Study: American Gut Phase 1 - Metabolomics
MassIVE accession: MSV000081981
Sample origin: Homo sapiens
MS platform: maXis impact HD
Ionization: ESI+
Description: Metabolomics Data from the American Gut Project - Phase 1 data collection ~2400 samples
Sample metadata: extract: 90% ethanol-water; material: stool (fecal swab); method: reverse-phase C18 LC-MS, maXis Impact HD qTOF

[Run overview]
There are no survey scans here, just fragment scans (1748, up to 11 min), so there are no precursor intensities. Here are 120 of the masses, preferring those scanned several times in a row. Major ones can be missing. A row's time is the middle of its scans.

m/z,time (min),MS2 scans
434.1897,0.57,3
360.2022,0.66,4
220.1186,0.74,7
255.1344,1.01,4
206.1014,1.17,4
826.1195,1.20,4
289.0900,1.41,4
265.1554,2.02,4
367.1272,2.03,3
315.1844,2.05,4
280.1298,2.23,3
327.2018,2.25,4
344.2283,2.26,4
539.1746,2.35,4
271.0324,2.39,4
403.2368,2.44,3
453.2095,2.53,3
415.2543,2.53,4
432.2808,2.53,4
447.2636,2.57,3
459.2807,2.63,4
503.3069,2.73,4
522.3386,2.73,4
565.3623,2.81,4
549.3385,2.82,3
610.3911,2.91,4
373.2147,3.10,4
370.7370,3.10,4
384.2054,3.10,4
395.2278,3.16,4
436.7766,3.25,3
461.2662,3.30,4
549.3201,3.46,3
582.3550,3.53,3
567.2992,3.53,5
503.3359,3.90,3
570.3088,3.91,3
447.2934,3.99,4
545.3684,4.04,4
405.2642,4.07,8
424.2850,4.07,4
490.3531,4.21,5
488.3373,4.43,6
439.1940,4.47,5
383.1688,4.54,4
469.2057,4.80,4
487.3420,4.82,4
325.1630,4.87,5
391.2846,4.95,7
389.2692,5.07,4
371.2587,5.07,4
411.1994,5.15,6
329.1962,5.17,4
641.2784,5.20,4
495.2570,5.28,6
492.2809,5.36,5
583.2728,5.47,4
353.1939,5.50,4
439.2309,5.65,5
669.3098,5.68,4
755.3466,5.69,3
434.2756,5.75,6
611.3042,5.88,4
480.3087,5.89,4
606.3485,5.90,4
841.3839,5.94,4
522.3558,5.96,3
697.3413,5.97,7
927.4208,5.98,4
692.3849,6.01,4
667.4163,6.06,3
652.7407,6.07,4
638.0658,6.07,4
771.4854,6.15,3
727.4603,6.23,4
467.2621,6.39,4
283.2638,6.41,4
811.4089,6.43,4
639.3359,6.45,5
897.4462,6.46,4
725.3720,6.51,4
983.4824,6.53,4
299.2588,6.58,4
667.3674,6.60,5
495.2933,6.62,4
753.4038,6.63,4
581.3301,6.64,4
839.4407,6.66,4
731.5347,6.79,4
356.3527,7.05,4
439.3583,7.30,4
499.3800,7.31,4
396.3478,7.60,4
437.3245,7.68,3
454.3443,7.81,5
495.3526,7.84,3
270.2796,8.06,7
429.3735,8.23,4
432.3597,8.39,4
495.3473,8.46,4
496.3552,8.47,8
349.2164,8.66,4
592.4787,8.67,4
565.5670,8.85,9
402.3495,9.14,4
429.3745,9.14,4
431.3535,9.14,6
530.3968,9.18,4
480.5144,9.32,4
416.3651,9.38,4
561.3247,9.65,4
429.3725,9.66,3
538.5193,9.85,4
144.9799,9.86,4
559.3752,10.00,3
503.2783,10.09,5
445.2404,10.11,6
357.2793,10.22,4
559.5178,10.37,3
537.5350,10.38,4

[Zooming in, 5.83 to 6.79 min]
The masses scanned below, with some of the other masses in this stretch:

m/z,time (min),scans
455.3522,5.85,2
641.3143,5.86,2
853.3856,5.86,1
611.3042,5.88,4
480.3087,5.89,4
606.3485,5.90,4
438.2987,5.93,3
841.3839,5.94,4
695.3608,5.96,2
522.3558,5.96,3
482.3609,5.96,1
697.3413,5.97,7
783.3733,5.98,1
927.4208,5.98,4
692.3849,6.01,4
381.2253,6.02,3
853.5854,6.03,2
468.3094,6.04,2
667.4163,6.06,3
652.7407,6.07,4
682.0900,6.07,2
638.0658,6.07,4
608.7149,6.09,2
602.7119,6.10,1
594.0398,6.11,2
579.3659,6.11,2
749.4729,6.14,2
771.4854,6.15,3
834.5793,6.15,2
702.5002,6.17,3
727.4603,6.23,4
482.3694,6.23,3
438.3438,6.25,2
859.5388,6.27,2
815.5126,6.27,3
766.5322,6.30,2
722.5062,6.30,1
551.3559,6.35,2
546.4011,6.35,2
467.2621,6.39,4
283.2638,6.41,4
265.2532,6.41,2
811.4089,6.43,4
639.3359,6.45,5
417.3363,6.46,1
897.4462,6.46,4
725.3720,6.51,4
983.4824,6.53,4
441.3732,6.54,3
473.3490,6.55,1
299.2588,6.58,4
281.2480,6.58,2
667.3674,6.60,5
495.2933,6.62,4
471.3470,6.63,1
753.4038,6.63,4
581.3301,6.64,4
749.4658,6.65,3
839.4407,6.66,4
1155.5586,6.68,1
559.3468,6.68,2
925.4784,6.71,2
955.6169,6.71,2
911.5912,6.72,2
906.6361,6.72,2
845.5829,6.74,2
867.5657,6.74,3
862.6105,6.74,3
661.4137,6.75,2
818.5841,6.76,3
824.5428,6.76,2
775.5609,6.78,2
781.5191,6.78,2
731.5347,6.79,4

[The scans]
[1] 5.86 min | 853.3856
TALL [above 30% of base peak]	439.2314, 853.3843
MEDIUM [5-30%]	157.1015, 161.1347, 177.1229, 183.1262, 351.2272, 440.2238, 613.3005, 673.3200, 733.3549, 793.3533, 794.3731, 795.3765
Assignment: Mass differences fit C6H12O6 to 673.3200. Fragments with one fitting formula: 157.1015 C12H13+.

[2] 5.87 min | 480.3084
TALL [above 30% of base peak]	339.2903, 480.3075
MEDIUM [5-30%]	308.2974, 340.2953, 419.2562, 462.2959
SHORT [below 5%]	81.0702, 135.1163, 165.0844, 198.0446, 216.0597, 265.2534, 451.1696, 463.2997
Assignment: lysophosphatidylethanolamine; LPE 18:1; C23H46NO7P; [M+H]+.
Fragment ions:
  480.3075: C23H47NO7P+ precursor
  419.2562: C21H40O6P+ (C2H7NO lost)
  339.2903: C21H39O3+
  265.2534: C18H33O+
  135.1163: C10H15+

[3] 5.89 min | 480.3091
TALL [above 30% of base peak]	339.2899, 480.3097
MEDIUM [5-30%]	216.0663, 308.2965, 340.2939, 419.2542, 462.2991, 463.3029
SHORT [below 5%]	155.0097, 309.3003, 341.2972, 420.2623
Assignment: Level 3: LPE 18:1 | C23H46NO7P | [M+H]+.
Fragment ions:
  480.3097: C23H47NO7P+ precursor
  462.2991: C23H45NO6P+ (H2O lost)
  339.2899: C21H39O3+

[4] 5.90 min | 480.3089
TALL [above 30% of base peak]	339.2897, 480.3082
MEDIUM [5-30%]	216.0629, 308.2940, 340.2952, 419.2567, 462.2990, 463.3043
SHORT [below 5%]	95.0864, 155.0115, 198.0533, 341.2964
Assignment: Fragments are those of a lysophosphatidylethanolamine. Mass fits LPE 18:1, C23H46NO7P, as [M+H]+. The chain is known only by its carbons and double bonds.
Fragment ions:
  480.3082: C23H47NO7P+ precursor
  462.2990: C23H45NO6P+ (H2O lost)
  419.2567: C21H40O6P+ (C2H7NO lost)
  339.2897: C21H39O3+
  216.0629: C5H15NO6P+

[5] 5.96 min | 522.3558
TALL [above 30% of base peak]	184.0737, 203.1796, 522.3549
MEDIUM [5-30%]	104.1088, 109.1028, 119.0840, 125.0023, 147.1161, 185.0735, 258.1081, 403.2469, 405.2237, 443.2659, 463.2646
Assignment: Composition C26H53NO7P+; not identified further. Likely class: Glycerophospholipids.
Fragment ions:
  522.3549: C26H53NO7P+ precursor
  203.1796: C15H23+
  184.0737: C5H15NO4P+
  147.1161: C11H15+

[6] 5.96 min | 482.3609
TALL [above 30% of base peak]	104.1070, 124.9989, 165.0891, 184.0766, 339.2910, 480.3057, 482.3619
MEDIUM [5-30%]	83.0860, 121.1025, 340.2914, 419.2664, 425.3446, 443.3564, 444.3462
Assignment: Composition C24H53NO6P+; not identified further. This scan alone may not settle the call.

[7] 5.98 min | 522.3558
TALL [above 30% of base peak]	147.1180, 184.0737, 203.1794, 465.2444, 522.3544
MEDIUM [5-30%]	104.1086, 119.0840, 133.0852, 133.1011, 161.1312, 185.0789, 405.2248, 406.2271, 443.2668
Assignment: lysophosphatidylcholine; LPC 18:1; C26H52NO7P; [M+H]+. The chain is known only by its carbons and double bonds.
Fragment ions:
  522.3544: C26H53NO7P+ precursor
  203.1794: C15H23+
  184.0737: C5H15NO4P+
  147.1180: C11H15+
  133.1011: C10H13+

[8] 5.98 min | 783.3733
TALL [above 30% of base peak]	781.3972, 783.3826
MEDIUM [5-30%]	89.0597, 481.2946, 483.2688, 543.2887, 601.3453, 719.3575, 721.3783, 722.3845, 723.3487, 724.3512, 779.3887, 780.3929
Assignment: Mass differences fit CH2O2 + H2O to 719.3575. Fragments with one fitting formula: 89.0597 C4H9O2+.

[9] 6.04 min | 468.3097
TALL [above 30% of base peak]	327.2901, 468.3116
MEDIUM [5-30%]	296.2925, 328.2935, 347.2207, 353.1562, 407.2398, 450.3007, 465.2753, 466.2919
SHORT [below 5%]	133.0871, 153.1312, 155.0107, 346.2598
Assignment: [M+H]+ of LPE 17:0, C22H46NO7P (rule-based lipid annotation). Branching and the place of the chain on the backbone are not determined.
Fragment ions:
  468.3116: C22H47NO7P+ precursor
  327.2901: C20H39O3+
  155.0107: C3H8O5P+
  133.0871: C6H13O3+

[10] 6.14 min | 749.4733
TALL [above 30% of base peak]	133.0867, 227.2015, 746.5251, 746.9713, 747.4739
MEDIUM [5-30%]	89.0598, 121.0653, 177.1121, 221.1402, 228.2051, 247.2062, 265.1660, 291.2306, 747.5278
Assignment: Fragments with one fitting formula: 121.0653 C8H9O+, 89.0598 C4H9O2+. Commonly read as 89.0598 (polyethylene glycol unit), though other structures fit.

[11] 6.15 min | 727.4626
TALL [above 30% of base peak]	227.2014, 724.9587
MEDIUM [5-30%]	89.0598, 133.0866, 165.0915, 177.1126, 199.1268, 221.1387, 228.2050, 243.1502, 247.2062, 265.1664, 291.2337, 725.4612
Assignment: Fragments with one fitting formula: 165.0915 C10H13O2+, 133.0866 C6H13O3+, 89.0598 C4H9O2+. Commonly read as 133.0866 (polyethylene glycol unit), 89.0598 (polyethylene glycol unit), though other structures fit.

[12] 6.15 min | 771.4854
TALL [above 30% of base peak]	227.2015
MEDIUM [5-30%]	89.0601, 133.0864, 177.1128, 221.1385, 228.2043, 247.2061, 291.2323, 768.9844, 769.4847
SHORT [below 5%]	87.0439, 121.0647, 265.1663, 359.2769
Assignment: Fragments with one fitting formula: 133.0864 C6H13O3+, 89.0601 C4H9O2+. Commonly read as 133.0864 (polyethylene glycol unit), though other structures fit.

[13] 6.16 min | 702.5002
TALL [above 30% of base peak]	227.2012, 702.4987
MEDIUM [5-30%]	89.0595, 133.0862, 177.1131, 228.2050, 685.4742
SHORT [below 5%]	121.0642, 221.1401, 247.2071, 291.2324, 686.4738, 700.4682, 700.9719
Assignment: Likely CCCCCCCCCCCC(=O)OCCOCCOCCOCCOCCOCCOCCOCCOCCOCCOCCO or a close isomer (C34H68O13, [M+NH4]+). Likely class: Fatty Acyls.
Fragment ions:
  702.4987: C34H72NO13+ precursor
  685.4742: C34H69O13+ (NH3 lost)
  227.2012: C14H27O2+
  177.1131: C8H17O4+
  133.0862: C6H13O3+
  89.0595: C4H9O2+

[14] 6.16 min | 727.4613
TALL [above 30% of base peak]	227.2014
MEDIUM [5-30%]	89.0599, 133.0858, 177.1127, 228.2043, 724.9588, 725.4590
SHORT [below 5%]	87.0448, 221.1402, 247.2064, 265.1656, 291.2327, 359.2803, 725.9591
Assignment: [M+Na]+ of C37H68O12; best candidate, uncertain: CCCCCCCCCc1ccc(OCCOCCOCCOCCOCCOCCOCCOCCOCCOCCOCCO)cc1. Another ion of the same compound would help confirm this.
Fragment ions:
  227.2014: C14H27O2+
  177.1127: C8H17O4+
  133.0858: C6H13O3+
  89.0599: C4H9O2+

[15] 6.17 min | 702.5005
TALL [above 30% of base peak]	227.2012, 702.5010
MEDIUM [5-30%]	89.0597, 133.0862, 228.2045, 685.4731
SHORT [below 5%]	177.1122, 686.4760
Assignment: Likely CCCCCCCCCCCC(=O)OCCOCCOCCOCCOCCOCCOCCOCCOCCOCCOCCO or a close isomer (C34H68O13, [M+NH4]+). Likely class: Fatty Acyls.
Fragment ions:
  702.5010: C34H72NO13+ precursor
  685.4731: C34H69O13+ (NH3 lost)
  227.2012: C14H27O2+
  177.1122: C8H17O4+
  133.0862: C6H13O3+
  89.0597: C4H9O2+

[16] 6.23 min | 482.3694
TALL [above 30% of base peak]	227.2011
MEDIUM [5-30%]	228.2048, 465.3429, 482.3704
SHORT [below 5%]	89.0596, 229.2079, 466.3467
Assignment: Likely CCCCCCCCCCCC(=O)OCCOCCOCCOCCOCCOCCO or a close isomer (C24H48O8, [M+NH4]+). Likely class: Fatty Acyls.
Fragment ions:
  482.3704: C24H52NO8+ precursor
  465.3429: C24H49O8+ (NH3 lost)
  227.2011: C14H27O2+

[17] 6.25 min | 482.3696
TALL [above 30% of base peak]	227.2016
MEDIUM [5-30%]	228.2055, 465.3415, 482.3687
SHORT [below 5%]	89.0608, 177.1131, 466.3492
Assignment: Likely CCCCCCCCCCCC(=O)OCCOCCOCCOCCOCCOCCO or a close isomer (C24H48O8, [M+NH4]+).
Fragment ions:
  482.3687: C24H52NO8+ precursor
  465.3415: C24H49O8+ (NH3 lost)
  227.2016: C14H27O2+

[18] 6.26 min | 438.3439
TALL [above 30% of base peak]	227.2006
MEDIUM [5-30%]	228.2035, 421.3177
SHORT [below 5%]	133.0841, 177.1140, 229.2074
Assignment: Likely CCCCCCCCCCCC(=O)OCCOCCOCCOCCOCCO or a close isomer (C22H44O7, [M+NH4]+). Likely class: Fatty Acyls.
Fragment ions:
  421.3177: C22H45O7+ (NH3 lost)
  227.2006: C14H27O2+

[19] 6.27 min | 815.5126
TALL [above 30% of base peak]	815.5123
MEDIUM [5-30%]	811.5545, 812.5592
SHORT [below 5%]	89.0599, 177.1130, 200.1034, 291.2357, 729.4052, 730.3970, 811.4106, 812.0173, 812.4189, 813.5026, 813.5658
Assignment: Ion formula probably C41H76NaO14+. Another ion of the same compound would help confirm this.

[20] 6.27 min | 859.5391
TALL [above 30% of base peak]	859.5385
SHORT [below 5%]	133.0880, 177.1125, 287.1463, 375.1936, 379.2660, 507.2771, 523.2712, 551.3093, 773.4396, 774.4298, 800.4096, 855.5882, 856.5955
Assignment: Ion formula probably C43H80NaO15+. This scan alone may not settle the call.

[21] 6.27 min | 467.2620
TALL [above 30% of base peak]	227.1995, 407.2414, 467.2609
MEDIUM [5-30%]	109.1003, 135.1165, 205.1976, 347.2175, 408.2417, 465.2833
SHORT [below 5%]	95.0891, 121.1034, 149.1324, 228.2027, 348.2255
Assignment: Ion formula probably C23H40NaO8+. This scan alone may not settle the call.

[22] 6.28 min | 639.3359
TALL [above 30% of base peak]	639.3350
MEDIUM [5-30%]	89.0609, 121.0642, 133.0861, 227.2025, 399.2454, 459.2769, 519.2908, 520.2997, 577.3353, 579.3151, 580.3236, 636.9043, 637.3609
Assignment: Ion formula probably C31H52NaO12+. This scan alone may not settle the call.

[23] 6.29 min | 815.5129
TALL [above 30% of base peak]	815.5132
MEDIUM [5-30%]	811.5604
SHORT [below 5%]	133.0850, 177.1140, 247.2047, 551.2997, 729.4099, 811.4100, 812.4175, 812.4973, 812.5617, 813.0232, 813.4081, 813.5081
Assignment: Ion formula probably C41H76NaO14+. Another ion of the same compound would help confirm this.

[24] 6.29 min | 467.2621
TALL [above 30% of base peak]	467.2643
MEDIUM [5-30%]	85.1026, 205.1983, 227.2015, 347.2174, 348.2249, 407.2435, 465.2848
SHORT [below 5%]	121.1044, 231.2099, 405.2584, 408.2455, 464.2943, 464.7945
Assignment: Ion formula probably C23H40NaO8+.

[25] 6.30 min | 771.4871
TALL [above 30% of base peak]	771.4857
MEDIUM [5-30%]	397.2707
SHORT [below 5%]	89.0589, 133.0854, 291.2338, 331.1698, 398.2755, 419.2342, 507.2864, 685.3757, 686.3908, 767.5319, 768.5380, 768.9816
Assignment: Ion formula probably C39H72NaO13+. This scan alone may not settle the call.

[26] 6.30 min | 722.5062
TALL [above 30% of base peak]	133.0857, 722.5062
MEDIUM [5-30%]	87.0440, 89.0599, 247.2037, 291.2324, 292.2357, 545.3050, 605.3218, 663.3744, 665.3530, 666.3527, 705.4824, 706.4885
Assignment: Elutes with scan 14, and the two masses fit one molecule, C37H68O12, as [M+Na]+ there and [M+NH4]+ here. [M+NH4]+ of C37H68O12; best candidate, uncertain: CCCCCCCCCc1ccc(OCCOCCOCCOCCOCCOCCOCCOCCOCCOCCOCCO)cc1.

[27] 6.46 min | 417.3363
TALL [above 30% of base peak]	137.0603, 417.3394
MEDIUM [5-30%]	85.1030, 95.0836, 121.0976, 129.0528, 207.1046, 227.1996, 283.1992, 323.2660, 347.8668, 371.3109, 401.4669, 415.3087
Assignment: Fragments with one fitting formula: 137.0603 C8H9O2+, 121.0976 C4H13N2O2+.

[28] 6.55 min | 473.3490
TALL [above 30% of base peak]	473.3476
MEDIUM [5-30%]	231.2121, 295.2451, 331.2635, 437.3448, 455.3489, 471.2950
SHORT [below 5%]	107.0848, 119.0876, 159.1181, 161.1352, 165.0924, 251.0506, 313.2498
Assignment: Unassigned.

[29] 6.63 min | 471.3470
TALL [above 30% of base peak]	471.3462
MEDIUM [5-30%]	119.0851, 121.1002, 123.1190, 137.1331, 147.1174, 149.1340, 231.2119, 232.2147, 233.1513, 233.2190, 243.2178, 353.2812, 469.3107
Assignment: Composition C30H47O4+; not identified further.

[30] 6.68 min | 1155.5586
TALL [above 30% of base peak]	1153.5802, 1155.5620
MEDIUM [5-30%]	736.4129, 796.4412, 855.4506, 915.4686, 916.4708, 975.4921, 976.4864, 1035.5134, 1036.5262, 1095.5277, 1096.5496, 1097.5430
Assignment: Mass differences fit C6H12O6 to 975.4921.

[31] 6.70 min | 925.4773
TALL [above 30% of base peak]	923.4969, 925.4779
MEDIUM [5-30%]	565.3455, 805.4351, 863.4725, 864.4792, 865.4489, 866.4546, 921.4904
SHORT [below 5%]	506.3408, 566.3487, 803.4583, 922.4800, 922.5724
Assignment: Ion formula probably C45H74NaO18+. This scan alone may not settle the call.

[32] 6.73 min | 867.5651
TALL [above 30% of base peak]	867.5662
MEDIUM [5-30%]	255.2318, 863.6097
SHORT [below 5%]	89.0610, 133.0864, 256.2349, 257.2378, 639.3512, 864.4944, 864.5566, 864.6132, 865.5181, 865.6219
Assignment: Ion formula probably C42H84NaO16+. Another ion of the same compound would help confirm this.

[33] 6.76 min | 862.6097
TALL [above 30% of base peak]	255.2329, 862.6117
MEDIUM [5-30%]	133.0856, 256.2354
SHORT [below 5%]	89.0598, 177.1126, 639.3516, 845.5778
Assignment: Likely CCCCCCCCCCCCCC(=O)OCCOCCOCCOCCOCCOCCOCCOCCOCCOCCOCCOCCOCCOCCO or a close isomer (C42H84O16, [M+NH4]+). Likely class: Fatty Acyls.
Fragment ions:
  862.6117: C42H88NO16+ precursor
  255.2329: C16H31O2+
  133.0856: C6H13O3+
  89.0598: C4H9O2+

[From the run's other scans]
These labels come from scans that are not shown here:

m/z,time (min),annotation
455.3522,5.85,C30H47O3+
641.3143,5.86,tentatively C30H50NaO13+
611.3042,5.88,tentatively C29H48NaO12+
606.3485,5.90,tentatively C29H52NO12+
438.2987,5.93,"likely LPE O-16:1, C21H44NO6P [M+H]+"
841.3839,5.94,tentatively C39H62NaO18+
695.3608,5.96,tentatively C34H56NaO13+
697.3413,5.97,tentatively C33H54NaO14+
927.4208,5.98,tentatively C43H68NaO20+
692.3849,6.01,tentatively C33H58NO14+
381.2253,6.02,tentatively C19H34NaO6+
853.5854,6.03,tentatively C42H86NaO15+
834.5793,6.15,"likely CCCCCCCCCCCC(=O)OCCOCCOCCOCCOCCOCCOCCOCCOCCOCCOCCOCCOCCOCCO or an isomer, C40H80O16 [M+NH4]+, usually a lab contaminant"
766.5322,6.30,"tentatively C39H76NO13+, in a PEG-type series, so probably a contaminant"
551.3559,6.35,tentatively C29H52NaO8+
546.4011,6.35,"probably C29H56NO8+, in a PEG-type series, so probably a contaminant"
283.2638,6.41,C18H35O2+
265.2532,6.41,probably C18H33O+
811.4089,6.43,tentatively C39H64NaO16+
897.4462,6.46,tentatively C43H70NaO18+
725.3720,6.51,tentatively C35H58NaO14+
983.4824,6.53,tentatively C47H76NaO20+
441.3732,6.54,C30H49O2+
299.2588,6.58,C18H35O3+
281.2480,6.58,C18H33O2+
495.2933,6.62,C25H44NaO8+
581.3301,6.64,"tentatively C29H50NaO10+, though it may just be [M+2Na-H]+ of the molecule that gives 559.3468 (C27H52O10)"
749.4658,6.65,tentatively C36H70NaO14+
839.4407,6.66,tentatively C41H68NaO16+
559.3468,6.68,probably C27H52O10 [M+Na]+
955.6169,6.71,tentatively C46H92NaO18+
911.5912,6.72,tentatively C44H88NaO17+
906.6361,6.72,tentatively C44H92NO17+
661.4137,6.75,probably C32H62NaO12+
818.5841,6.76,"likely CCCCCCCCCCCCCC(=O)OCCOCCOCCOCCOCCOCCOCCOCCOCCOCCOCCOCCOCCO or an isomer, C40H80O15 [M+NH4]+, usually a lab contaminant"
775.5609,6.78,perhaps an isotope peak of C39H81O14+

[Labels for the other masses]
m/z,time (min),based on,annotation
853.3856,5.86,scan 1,no label
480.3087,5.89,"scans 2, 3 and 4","LPE 18:1, C23H46NO7P [M+H]+"
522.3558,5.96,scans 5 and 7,"LPC 18:1, C26H52NO7P [M+H]+"
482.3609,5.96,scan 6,probably C24H53NO6P+
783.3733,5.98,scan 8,no label
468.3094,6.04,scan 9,"LPE 17:0, C22H46NO7P [M+H]+"
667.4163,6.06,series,"probably a PEG-type polymer or detergent, in a series 44.026 Da apart in neutral mass"
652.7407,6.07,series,"probably a PEG-type polymer or detergent, in a series 44.026 Da apart in neutral mass"
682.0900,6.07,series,"probably a PEG-type polymer or detergent, in a series 44.026 Da apart in neutral mass"
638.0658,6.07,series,"probably a PEG-type polymer or detergent, in a series 44.026 Da apart in neutral mass"
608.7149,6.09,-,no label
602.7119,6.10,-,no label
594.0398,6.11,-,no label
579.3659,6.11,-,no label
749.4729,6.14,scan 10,no label
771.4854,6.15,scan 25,tentatively C39H72NaO13+
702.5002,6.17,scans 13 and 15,"likely CCCCCCCCCCCC(=O)OCCOCCOCCOCCOCCOCCOCCOCCOCCOCCOCCO or an isomer, C34H68O13 [M+NH4]+, usually a lab contaminant"
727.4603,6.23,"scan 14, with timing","probably [M+Na]+ of the molecule that gives 722.5062 (C37H68O12), usually a lab contaminant"
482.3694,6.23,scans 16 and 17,"likely CCCCCCCCCCCC(=O)OCCOCCOCCOCCOCCOCCO or an isomer, C24H48O8 [M+NH4]+, usually a lab contaminant"
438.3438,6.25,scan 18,"likely CCCCCCCCCCCC(=O)OCCOCCOCCOCCOCCO or an isomer, C22H44O7 [M+NH4]+, usually a lab contaminant"
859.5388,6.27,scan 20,tentatively C43H80NaO15+
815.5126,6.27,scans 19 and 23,tentatively C41H76NaO14+
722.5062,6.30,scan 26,"tentatively CCCCCCCCCc1ccc(OCCOCCOCCOCCOCCOCCOCCOCCOCCOCCOCCO)cc1, C37H68O12 [M+NH4]+, usually a lab contaminant"
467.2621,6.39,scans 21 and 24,tentatively C23H40NaO8+
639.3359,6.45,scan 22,tentatively C31H52NaO12+
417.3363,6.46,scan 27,no label
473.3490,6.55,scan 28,no label
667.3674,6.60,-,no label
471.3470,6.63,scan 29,probably C30H47O4+
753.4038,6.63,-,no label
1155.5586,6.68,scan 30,no label
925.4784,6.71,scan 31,tentatively C45H74NaO18+
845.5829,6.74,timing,"probably [M+H]+ of the molecule that gives 862.6105 (C42H84O16), usually a lab contaminant"
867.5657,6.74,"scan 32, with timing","probably [M+Na]+ of the molecule that gives 862.6105 (C42H84O16), usually a lab contaminant"
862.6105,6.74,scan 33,"likely CCCCCCCCCCCCCC(=O)OCCOCCOCCOCCOCCOCCOCCOCCOCCOCCOCCOCCOCCOCCO or an isomer, C42H84O16 [M+NH4]+, usually a lab contaminant"
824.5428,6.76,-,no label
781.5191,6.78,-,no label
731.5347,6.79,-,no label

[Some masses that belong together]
- At 6.30 min, 2 masses probably come from one molecule, tentatively CCCCCCCCCc1ccc(OCCOCCOCCOCCOCCOCCOCCOCCOCCOCCOCCO)cc1 (C37H68O12), usually a lab contaminant: 722.5062 [M+NH4]+ and 727.4603 [M+Na]+.
- At 6.74 min, 3 masses probably come from one molecule, likely CCCCCCCCCCCCCC(=O)OCCOCCOCCOCCOCCOCCOCCOCCOCCOCCOCCOCCOCCOCCO or an isomer (C42H84O16), usually a lab contaminant: 862.6105 [M+NH4]+, 845.5829 [M+H]+ and 867.5657 [M+Na]+.